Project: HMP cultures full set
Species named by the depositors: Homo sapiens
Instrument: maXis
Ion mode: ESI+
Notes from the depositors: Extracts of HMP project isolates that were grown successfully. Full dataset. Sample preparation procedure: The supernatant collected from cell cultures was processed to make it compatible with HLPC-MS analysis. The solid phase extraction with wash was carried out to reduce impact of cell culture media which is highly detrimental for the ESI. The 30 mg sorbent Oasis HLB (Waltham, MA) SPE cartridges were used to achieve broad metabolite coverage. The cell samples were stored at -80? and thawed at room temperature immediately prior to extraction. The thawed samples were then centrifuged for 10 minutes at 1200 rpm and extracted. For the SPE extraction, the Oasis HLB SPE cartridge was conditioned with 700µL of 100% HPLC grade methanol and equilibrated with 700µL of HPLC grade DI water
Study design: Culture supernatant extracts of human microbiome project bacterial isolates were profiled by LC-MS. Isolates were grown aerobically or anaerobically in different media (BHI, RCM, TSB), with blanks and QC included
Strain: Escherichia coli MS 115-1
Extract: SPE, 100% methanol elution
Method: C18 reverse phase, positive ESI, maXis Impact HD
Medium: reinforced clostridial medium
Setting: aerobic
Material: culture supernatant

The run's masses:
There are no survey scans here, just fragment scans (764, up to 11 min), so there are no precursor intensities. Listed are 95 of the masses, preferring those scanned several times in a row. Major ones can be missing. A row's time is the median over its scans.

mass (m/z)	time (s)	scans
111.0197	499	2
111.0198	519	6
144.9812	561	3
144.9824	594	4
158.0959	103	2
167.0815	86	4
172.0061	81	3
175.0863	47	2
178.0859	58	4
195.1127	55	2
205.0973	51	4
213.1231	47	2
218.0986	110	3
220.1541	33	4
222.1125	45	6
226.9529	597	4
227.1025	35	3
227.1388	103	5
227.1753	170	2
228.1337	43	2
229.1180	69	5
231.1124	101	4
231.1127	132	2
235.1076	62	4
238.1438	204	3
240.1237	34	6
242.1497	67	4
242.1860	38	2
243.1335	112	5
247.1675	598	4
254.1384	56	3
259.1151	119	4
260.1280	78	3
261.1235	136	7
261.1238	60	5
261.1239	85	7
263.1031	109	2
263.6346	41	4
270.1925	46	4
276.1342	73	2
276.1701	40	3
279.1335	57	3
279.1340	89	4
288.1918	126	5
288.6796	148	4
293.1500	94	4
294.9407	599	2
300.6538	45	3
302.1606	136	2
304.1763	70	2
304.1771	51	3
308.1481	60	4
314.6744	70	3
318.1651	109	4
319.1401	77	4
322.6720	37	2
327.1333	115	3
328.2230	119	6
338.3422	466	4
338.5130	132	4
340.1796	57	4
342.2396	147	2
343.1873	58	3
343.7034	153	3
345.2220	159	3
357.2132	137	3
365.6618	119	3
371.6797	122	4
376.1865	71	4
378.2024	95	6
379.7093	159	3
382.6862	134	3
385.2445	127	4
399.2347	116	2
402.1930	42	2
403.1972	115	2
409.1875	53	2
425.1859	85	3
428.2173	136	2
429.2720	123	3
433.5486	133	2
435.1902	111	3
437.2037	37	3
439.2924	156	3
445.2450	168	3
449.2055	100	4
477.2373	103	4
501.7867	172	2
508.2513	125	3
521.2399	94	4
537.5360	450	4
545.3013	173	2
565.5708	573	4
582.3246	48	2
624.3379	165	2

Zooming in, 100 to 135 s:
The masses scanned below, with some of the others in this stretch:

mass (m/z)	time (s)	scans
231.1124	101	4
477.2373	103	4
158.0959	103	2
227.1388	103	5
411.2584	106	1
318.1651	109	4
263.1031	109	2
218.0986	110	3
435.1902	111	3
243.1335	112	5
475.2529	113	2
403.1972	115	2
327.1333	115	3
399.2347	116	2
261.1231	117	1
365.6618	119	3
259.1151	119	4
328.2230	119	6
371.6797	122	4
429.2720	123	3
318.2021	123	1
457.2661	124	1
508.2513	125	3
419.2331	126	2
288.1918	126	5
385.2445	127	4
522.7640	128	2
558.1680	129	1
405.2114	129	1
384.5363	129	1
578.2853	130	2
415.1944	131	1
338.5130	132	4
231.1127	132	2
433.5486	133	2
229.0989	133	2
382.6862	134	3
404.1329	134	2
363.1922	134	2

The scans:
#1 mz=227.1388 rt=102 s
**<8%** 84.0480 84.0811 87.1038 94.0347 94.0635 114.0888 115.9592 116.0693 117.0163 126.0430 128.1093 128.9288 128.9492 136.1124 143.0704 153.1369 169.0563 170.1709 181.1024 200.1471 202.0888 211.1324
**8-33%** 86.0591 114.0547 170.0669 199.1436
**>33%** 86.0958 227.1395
Level 3: C11H18N2O3 | [M+H]+ | cyclo(L-Leu-L-4-Hyp) or isomer | CC(C)CC1NC(=O)C2CC(O)CN2C1=O. Compound class: Organic acids and derivatives > Carboxylic acids and derivatives.
Assigned peaks:
m/z 227.1395 C11H19N2O3+ (precursor)
m/z 199.1436 C10H19N2O2+ (loss of CO)
m/z 153.1369 C9H17N2+ (loss of C2H2O3)
m/z 136.1124 C9H14N+ (loss of C2H5NO3)
m/z 114.0547 C5H8NO2+
m/z 86.0958 C5H12N+
m/z 86.0591 C4H8NO+

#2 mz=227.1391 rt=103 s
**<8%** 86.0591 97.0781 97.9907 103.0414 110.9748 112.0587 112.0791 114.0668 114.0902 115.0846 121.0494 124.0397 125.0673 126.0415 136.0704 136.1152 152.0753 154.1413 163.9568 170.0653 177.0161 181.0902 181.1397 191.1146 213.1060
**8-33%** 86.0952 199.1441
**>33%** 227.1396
Ion C11H19N2O3+, likely [M+H]+ of C11H18N2O3; structure open. Confidence 0.72.
Possible structures for C11H18N2O3 [M+H]+ (probability):
cyclo(L-Leu-L-4-Hyp), CC(C)CC1NC(=O)C2CC(O)CN2C1=O: 0.05
CCC(C)C1NC(=O)C2CC(O)CN2C1=O: 0.04
CC(C)CC1N=C(O)C2CCC(O)N2C1=O: 0.03
something else: 0.88
Assigned peaks:
m/z 227.1396 C11H19N2O3+ (precursor)
m/z 199.1441 C10H19N2O2+ (loss of CO)
m/z 124.0397 C6H6NO2+
m/z 114.0902 C6H12NO+
m/z 103.0414 C7H5N+•
m/z 86.0952 C5H12N+
m/z 86.0591 C4H8NO+

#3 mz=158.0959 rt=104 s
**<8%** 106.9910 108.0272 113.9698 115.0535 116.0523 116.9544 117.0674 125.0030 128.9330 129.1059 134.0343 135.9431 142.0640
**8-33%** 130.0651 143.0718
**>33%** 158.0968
Ion formula C11H12N+; adduct and structure open. Possibly formed in the source.

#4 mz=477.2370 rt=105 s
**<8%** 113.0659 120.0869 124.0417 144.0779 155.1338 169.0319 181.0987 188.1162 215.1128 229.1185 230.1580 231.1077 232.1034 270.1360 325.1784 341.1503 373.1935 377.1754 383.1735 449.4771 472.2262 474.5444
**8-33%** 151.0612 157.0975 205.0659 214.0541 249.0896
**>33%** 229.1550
Ion C20H37N4O7S+, likely [M+H]+ of C20H36N4O7S; structure open. Confidence 0.86. Likely class: Polypeptides. This scan alone may not settle the call.
Possible structures for C20H36N4O7S [M+H]+ (probability):
CCC(C)C(NC(=O)C1CCCN1C(=O)C(CCS(C)=O)NC(=O)C(N)C(C)O)C(=O)O (in silico): 0.07
CC(C)CC(NC(=O)C1CCCN1C(=O)C(CCS(C)=O)NC(=O)C(N)C(C)O)C(=O)O (in silico): 0.03
something else: 0.90
Assigned peaks:
m/z 383.1735 C17H27N4O4S+
m/z 373.1935 C17H29N2O7+
m/z 325.1784 C13H29N2O5S+
m/z 270.1360 C10H24NO5S+
m/z 231.1077 C8H15N4O4+
m/z 229.1550 C11H21N2O3+
m/z 229.1185 C10H17N2O4+
m/z 215.1128 C8H15N4O3+
m/z 181.0987 C6H17N2O2S+
m/z 169.0319 C8H9O2S+
m/z 157.0975 C7H13N2O2+
m/z 151.0612 C6H7N4O+
m/z 124.0417 C3H10NO2S+

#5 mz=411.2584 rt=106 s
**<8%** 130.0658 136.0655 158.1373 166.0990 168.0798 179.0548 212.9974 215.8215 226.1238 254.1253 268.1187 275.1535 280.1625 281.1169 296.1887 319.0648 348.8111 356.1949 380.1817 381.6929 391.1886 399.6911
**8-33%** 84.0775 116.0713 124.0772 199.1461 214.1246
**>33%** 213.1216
Ion C20H35N4O5+, likely [M+H]+ of C20H34N4O5; structure open. This scan alone may not settle the call. Confidence 0.89.
Possible structures for C20H34N4O5 [M+H]+ (probability):
CC(C)C(N)C(=O)NC(C(=O)N1CCCC1C(=O)N1CCCC1C(=O)O)C(C)C: 0.39
CC(C)C(N)C(=O)N1CCCC1C(=O)OC(=O)C1CCCN1C(=O)C(N)C(C)C: 0.03
something else: 0.58
Assigned peaks:
m/z 268.1187 C13H18NO5+
m/z 213.1216 C10H17N2O3+
m/z 199.1461 C15H19+
m/z 179.0548 C7H7N4O2+
m/z 168.0798 C12H10N+
m/z 130.0658 C9H8N+
m/z 116.0713 C5H10NO2+

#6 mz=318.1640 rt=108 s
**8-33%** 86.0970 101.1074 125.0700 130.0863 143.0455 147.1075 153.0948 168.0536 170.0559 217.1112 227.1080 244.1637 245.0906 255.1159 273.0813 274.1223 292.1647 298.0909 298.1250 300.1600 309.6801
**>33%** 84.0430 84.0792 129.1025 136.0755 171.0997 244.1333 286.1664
Best ion formula, uncertain: C13H24N3O6+. This scan alone may not settle the call.

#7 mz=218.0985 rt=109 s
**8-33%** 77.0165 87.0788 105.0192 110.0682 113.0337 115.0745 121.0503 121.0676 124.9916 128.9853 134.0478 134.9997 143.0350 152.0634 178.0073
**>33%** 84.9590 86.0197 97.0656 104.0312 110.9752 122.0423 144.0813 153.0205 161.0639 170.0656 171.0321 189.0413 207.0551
By mass alone: 144.0813 C10H10N+, 97.0656 C6H9O+. Formula: undetermined. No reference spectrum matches.

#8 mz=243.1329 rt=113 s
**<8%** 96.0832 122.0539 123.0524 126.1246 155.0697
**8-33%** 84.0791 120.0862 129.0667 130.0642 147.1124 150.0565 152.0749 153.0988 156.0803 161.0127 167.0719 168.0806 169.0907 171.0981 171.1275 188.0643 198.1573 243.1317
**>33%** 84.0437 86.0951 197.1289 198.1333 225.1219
Ion C11H19N2O4+, likely [M+H]+ of C11H18N2O4; structure open. Confidence 0.93. Likely class: Carboxylic acids and derivatives.
Possible structures for C11H18N2O4 [M+H]+ (probability):
Pyroglutamylleucine, CC(C)CC(NC(=O)C1CCC(=O)N1)C(=O)O: 0.38
PyroglutamylIsoleucine, CCC(C)C(NC(=O)C1CCC(=O)N1)C(=O)O: 0.09
something else: 0.53
Assigned peaks:
m/z 243.1317 C11H19N2O4+ (precursor)
m/z 225.1219 C11H17N2O3+ (loss of H2O)
m/z 197.1289 C10H17N2O2+ (loss of CH2O2)
m/z 155.0697 C8H11O3+ (loss of C3H8N2O)
m/z 147.1124 C6H15N2O2+ (loss of C5H4O2)
m/z 130.0642 C9H8N+
m/z 129.0667 C5H9N2O2+
m/z 86.0951 C5H12N+
m/z 84.0437 C4H6NO+

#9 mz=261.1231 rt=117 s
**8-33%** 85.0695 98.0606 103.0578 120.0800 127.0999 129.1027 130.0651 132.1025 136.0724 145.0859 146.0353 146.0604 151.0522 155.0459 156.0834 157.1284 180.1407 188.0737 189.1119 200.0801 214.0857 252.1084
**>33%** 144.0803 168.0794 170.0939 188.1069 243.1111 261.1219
Ion C14H17N2O3+, likely [M+H]+ of C14H16N2O3; structure open. Confidence 0.88.
Possible structures for C14H16N2O3 [M+H]+ (probability):
CC1(CO)NC(C(=O)O)Cc2c1[nH]c1ccccc21: 0.12
CC(O)C1NC(C(=O)O)Cc2c1[nH]c1ccccc21 (in silico): 0.07
O=C(O)C1Cc2c([nH]c3ccccc23)C(CCO)N1 (in silico): 0.03
something else: 0.78
Assigned peaks:
m/z 261.1219 C14H17N2O3+ (precursor)
m/z 243.1111 C14H15N2O2+ (loss of H2O)
m/z 214.0857 C13H12NO2+ (loss of CH5NO)
m/z 188.1069 C12H14NO+ (loss of C2H3NO2)
m/z 168.0794 C12H10N+ (loss of C2H7NO3)
m/z 155.0459 C6H7N2O3+
m/z 146.0604 C9H8NO+
m/z 146.0353 C9H6O2+•
m/z 144.0803 C10H10N+
m/z 130.0651 C9H8N+
m/z 129.1027 C6H13N2O+
m/z 98.0606 C5H8NO+

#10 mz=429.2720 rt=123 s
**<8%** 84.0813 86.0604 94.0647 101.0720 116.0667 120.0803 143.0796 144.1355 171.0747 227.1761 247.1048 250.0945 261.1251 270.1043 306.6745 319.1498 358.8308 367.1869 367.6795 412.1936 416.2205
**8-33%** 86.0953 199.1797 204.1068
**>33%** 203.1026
Ion C20H37N4O6+, likely [M+H]+ of C20H36N4O6; structure open. Confidence 0.91.
Assigned peaks:
m/z 227.1761 C12H23N2O2+
m/z 203.1026 C8H15N2O4+
m/z 199.1797 C11H23N2O+
m/z 86.0953 C5H12N+
m/z 86.0604 C4H8NO+

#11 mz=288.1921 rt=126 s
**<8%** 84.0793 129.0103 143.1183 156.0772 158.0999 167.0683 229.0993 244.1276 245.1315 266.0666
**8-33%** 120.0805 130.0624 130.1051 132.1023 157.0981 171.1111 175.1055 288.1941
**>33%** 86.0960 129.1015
Ion C13H26N3O4+, likely [M+H]+ of C13H25N3O4; structure open. Confidence 0.96.
Possible structures for C13H25N3O4 [M+H]+ (probability):
Gly-Val-Leu, CC(C)CC(NC(=O)C(NC(=O)CN)C(C)C)C(=O)O: 0.10
Gly-Leu-Val, CC(C)CC(NC(=O)CN)C(=O)NC(C(=O)O)C(C)C: 0.08
Leu-Gly-Val, CC(C)CC(N)C(=O)NCC(=O)NC(C(=O)O)C(C)C: 0.07
Gly-Ile-Val, CCC(C)C(NC(=O)CN)C(=O)NC(C(=O)O)C(C)C: 0.06
Gly-Val-Ile, CCC(C)C(NC(=O)C(NC(=O)CN)C(C)C)C(=O)O: 0.05
something else: 0.64
Assigned peaks:
m/z 288.1941 C13H26N3O4+ (precursor)
m/z 171.1111 C8H15N2O2+
m/z 143.1183 C7H15N2O+
m/z 132.1023 C6H14NO2+
m/z 129.1015 C6H13N2O+
m/z 86.0960 C5H12N+

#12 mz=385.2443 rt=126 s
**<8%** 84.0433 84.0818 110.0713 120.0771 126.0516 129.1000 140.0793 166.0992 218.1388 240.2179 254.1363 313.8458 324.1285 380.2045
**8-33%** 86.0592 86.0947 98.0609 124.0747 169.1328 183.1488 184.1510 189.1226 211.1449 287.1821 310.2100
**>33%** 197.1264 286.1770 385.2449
Ion C18H33N4O5+, likely [M+H]+ of C18H32N4O5; structure open. Confidence 0.95. Likely class: Polypeptides.
Possible structures for C18H32N4O5 [M+H]+ (probability):
CC(C)CC(NC(=O)C1CCCN1C(=O)C(N)C(C)C)C(=O)NCC(=O)O (in silico): 0.15
CCC(C)C(NC(=O)C1CCCN1C(=O)C(N)C(C)C)C(=O)NCC(=O)O (in silico): 0.04
something else: 0.81
Assigned peaks:
m/z 385.2449 C18H33N4O5+ (precursor)
m/z 310.2100 C16H28N3O3+ (loss of C2H5NO2)
m/z 218.1388 C10H20NO4+
m/z 211.1449 C11H19N2O2+
m/z 197.1264 C10H17N2O2+
m/z 189.1226 C8H17N2O3+
m/z 183.1488 C10H19N2O+
m/z 169.1328 C9H17N2O+
m/z 124.0747 C7H10NO+
m/z 110.0713 C5H8N3+
m/z 98.0609 C5H8NO+
m/z 86.0592 C4H8NO+
m/z 84.0433 C4H6NO+

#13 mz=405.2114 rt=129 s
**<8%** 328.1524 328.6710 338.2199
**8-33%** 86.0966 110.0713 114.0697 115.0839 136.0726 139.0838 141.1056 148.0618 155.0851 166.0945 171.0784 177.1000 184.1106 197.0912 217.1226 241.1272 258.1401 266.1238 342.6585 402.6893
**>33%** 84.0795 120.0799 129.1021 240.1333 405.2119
Best ion formula, uncertain: C20H29N4O5+. This scan alone may not settle the call. Confidence 0.79.
Assigned peaks:
m/z 405.2119 C20H29N4O5+ (precursor)
m/z 328.1524 C19H22NO4+ (loss of CH7N3O)
m/z 241.1272 C10H17N4O3+
m/z 240.1333 C11H18N3O3+
m/z 217.1226 C14H17O2+
m/z 197.0912 C9H13N2O3+
m/z 184.1106 C13H14N+
m/z 171.0784 C10H9N3+•
m/z 155.0851 C12H11+
m/z 129.1021 C6H13N2O+
m/z 110.0713 C5H8N3+
m/z 86.0966 C5H12N+
m/z 84.0795 C5H10N+

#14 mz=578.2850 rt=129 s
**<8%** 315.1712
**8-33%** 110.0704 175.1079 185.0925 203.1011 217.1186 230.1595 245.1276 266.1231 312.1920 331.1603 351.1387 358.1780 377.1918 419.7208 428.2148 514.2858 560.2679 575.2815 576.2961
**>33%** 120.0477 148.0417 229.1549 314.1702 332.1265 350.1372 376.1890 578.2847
Ion C24H44N5O9S+, likely [M+H]+ of C24H43N5O9S; structure open. Confidence 0.84.
Possible structures for C24H43N5O9S [M+H]+ (probability):
CC(C)CC(NC(=O)C1CCCN1C(=O)C(CCS(C)=O)NC(=O)C(NC(=O)C(N)C(C)O)C(C)O)C(=O)O (in silico): 0.07
CCC(C)C(NC(=O)C1CCCN1C(=O)C(CCS(C)=O)NC(=O)C(NC(=O)C(N)C(C)O)C(C)O)C(=O)O (in silico): 0.03
something else: 0.90
Assigned peaks:
m/z 578.2847 C24H44N5O9S+ (precursor)
m/z 376.1890 C16H30N3O5S+
m/z 358.1780 C16H28N3O4S+
m/z 350.1372 C13H24N3O6S+
m/z 332.1265 C13H22N3O5S+
m/z 331.1603 C13H23N4O6+
m/z 314.1702 C14H24N3O5+
m/z 245.1276 C14H17N2O2+
m/z 229.1549 C11H21N2O3+
m/z 217.1186 C9H17N2O4+
m/z 203.1011 C8H15N2O4+
m/z 185.0925 C8H13N2O3+
m/z 175.1079 C7H15N2O3+
m/z 148.0417 C5H10NO2S+
m/z 120.0477 C4H10NOS+
m/z 110.0704 C5H8N3+

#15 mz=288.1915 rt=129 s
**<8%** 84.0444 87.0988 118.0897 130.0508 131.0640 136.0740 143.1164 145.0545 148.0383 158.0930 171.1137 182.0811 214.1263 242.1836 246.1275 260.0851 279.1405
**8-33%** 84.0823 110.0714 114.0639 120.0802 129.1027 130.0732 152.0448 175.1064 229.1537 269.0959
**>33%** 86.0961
Ion C13H26N3O4+, likely [M+H]+ of C13H25N3O4; structure open. Confidence 0.77.
Possible structures for C13H25N3O4 [M+H]+ (probability):
Ile-Gly-Val, CCC(C)C(N)C(=O)NCC(=O)NC(C(=O)O)C(C)C: 0.15
Leu-Gly-Val, CC(C)CC(N)C(=O)NCC(=O)NC(C(=O)O)C(C)C: 0.10
Gly-Ile-Val, CCC(C)C(NC(=O)CN)C(=O)NC(C(=O)O)C(C)C: 0.08
Ile-Val-Gly, CCC(C)C(N)C(=O)NC(C(=O)NCC(=O)O)C(C)C: 0.04
Gly-Leu-Val, CC(C)CC(NC(=O)CN)C(=O)NC(C(=O)O)C(C)C: 0.04
something else: 0.59
Assigned peaks:
m/z 229.1537 C11H21N2O3+ (loss of C2H5NO)
m/z 175.1064 C7H15N2O3+
m/z 152.0448 C6H6N3O2+
m/z 148.0383 C8H6NO2+
m/z 143.1164 C7H15N2O+
m/z 129.1027 C6H13N2O+
m/z 110.0714 C5H8N3+
m/z 86.0961 C5H12N+
m/z 84.0444 C4H6NO+

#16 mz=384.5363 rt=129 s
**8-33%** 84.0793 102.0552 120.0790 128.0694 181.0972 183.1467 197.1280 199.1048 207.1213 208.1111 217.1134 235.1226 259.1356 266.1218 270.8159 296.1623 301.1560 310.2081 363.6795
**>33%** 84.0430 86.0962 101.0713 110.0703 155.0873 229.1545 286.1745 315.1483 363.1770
By mass alone: 102.0552 C4H8NO2+, 101.0713 C4H9N2O+, 86.0962 C5H12N+, 84.0793 C5H10N+. Commonly read as 86.0962 (leucine or isoleucine immonium), 84.0793 (lysine or pipecolate immonium), though other structures fit. Formula: undetermined. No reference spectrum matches.

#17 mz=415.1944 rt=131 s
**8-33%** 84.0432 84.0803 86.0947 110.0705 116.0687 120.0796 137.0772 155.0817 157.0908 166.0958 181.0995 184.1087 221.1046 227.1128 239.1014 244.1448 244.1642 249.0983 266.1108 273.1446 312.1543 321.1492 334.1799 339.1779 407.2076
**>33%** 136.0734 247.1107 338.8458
Best ion formula, uncertain: C21H27N4O5+. This scan alone may not settle the call. Confidence 0.58.
Assigned peaks:
m/z 334.1799 C20H22N4O+•
m/z 312.1543 C14H22N3O5+
m/z 273.1446 C12H21N2O5+
m/z 266.1108 C12H16N3O4+
m/z 249.0983 C11H13N4O3+
m/z 247.1107 C18H15O+
m/z 244.1642 C11H22N3O3+
m/z 244.1448 C14H18N3O+
m/z 239.1014 C11H15N2O4+
m/z 227.1128 C9H15N4O3+
m/z 221.1046 C12H15NO3+•
m/z 181.0995 C14H13+
m/z 166.0958 C8H12N3O+
m/z 155.0817 C7H11N2O2+
m/z 110.0705 C5H8N3+
m/z 84.0803 C5H10N+
m/z 84.0432 C4H6NO+

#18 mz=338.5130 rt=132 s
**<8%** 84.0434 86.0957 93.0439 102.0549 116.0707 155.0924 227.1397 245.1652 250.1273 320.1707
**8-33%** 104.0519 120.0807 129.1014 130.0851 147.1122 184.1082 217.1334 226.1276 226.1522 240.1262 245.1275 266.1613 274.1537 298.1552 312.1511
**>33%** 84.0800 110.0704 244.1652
By mass alone: 116.0707 C5H10NO2+, 86.0957 C5H12N+, 84.0800 C5H10N+. Commonly read as 84.0800 (lysine or pipecolate immonium), though other structures fit. Formula: undetermined. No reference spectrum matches.

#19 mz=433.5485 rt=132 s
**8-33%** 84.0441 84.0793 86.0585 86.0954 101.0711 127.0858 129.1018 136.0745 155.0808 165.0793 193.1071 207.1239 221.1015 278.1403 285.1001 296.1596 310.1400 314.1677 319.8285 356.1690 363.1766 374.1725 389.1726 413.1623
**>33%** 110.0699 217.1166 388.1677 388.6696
By mass alone: 101.0711 C4H9N2O+, 86.0954 C5H12N+, 86.0585 C4H8NO+, 84.0793 C5H10N+, 84.0441 C4H6NO+. Commonly read as 86.0954 (leucine or isoleucine immonium), though other structures fit. Formula: undetermined. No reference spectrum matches.

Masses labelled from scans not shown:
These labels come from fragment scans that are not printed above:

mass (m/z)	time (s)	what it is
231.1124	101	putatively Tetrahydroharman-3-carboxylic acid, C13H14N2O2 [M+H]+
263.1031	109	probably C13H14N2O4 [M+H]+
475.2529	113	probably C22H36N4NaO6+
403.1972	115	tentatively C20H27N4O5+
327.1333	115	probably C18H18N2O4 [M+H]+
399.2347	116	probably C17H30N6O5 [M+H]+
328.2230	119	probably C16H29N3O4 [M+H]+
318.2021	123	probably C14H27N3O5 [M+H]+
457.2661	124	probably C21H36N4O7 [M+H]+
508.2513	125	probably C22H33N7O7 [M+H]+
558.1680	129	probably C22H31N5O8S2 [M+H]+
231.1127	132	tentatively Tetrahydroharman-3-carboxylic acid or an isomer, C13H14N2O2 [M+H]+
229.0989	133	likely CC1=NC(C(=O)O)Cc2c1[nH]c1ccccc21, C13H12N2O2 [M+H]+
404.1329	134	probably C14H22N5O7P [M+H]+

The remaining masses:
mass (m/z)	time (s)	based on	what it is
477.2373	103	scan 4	probably C20H36N4O7S [M+H]+
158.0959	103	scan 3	probably C11H12N+
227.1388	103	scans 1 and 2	tentatively cyclo(L-Leu-L-4-Hyp) or an isomer, C11H18N2O3 [M+H]+
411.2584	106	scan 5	probably C20H34N4O5 [M+H]+
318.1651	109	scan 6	tentatively C13H24N3O6+
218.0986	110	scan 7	unlabelled
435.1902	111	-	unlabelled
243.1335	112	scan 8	probably C11H18N2O4 [M+H]+
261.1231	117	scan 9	probably C14H16N2O3 [M+H]+
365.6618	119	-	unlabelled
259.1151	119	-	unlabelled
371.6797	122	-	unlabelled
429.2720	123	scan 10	probably C20H36N4O6 [M+H]+
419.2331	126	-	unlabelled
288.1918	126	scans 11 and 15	probably C13H25N3O4 [M+H]+
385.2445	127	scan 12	probably C18H32N4O5 [M+H]+
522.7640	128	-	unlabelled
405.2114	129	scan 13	tentatively C20H29N4O5+
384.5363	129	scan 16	unlabelled
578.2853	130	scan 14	probably C24H43N5O9S [M+H]+
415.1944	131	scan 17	tentatively C21H27N4O5+
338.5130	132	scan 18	unlabelled
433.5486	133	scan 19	unlabelled
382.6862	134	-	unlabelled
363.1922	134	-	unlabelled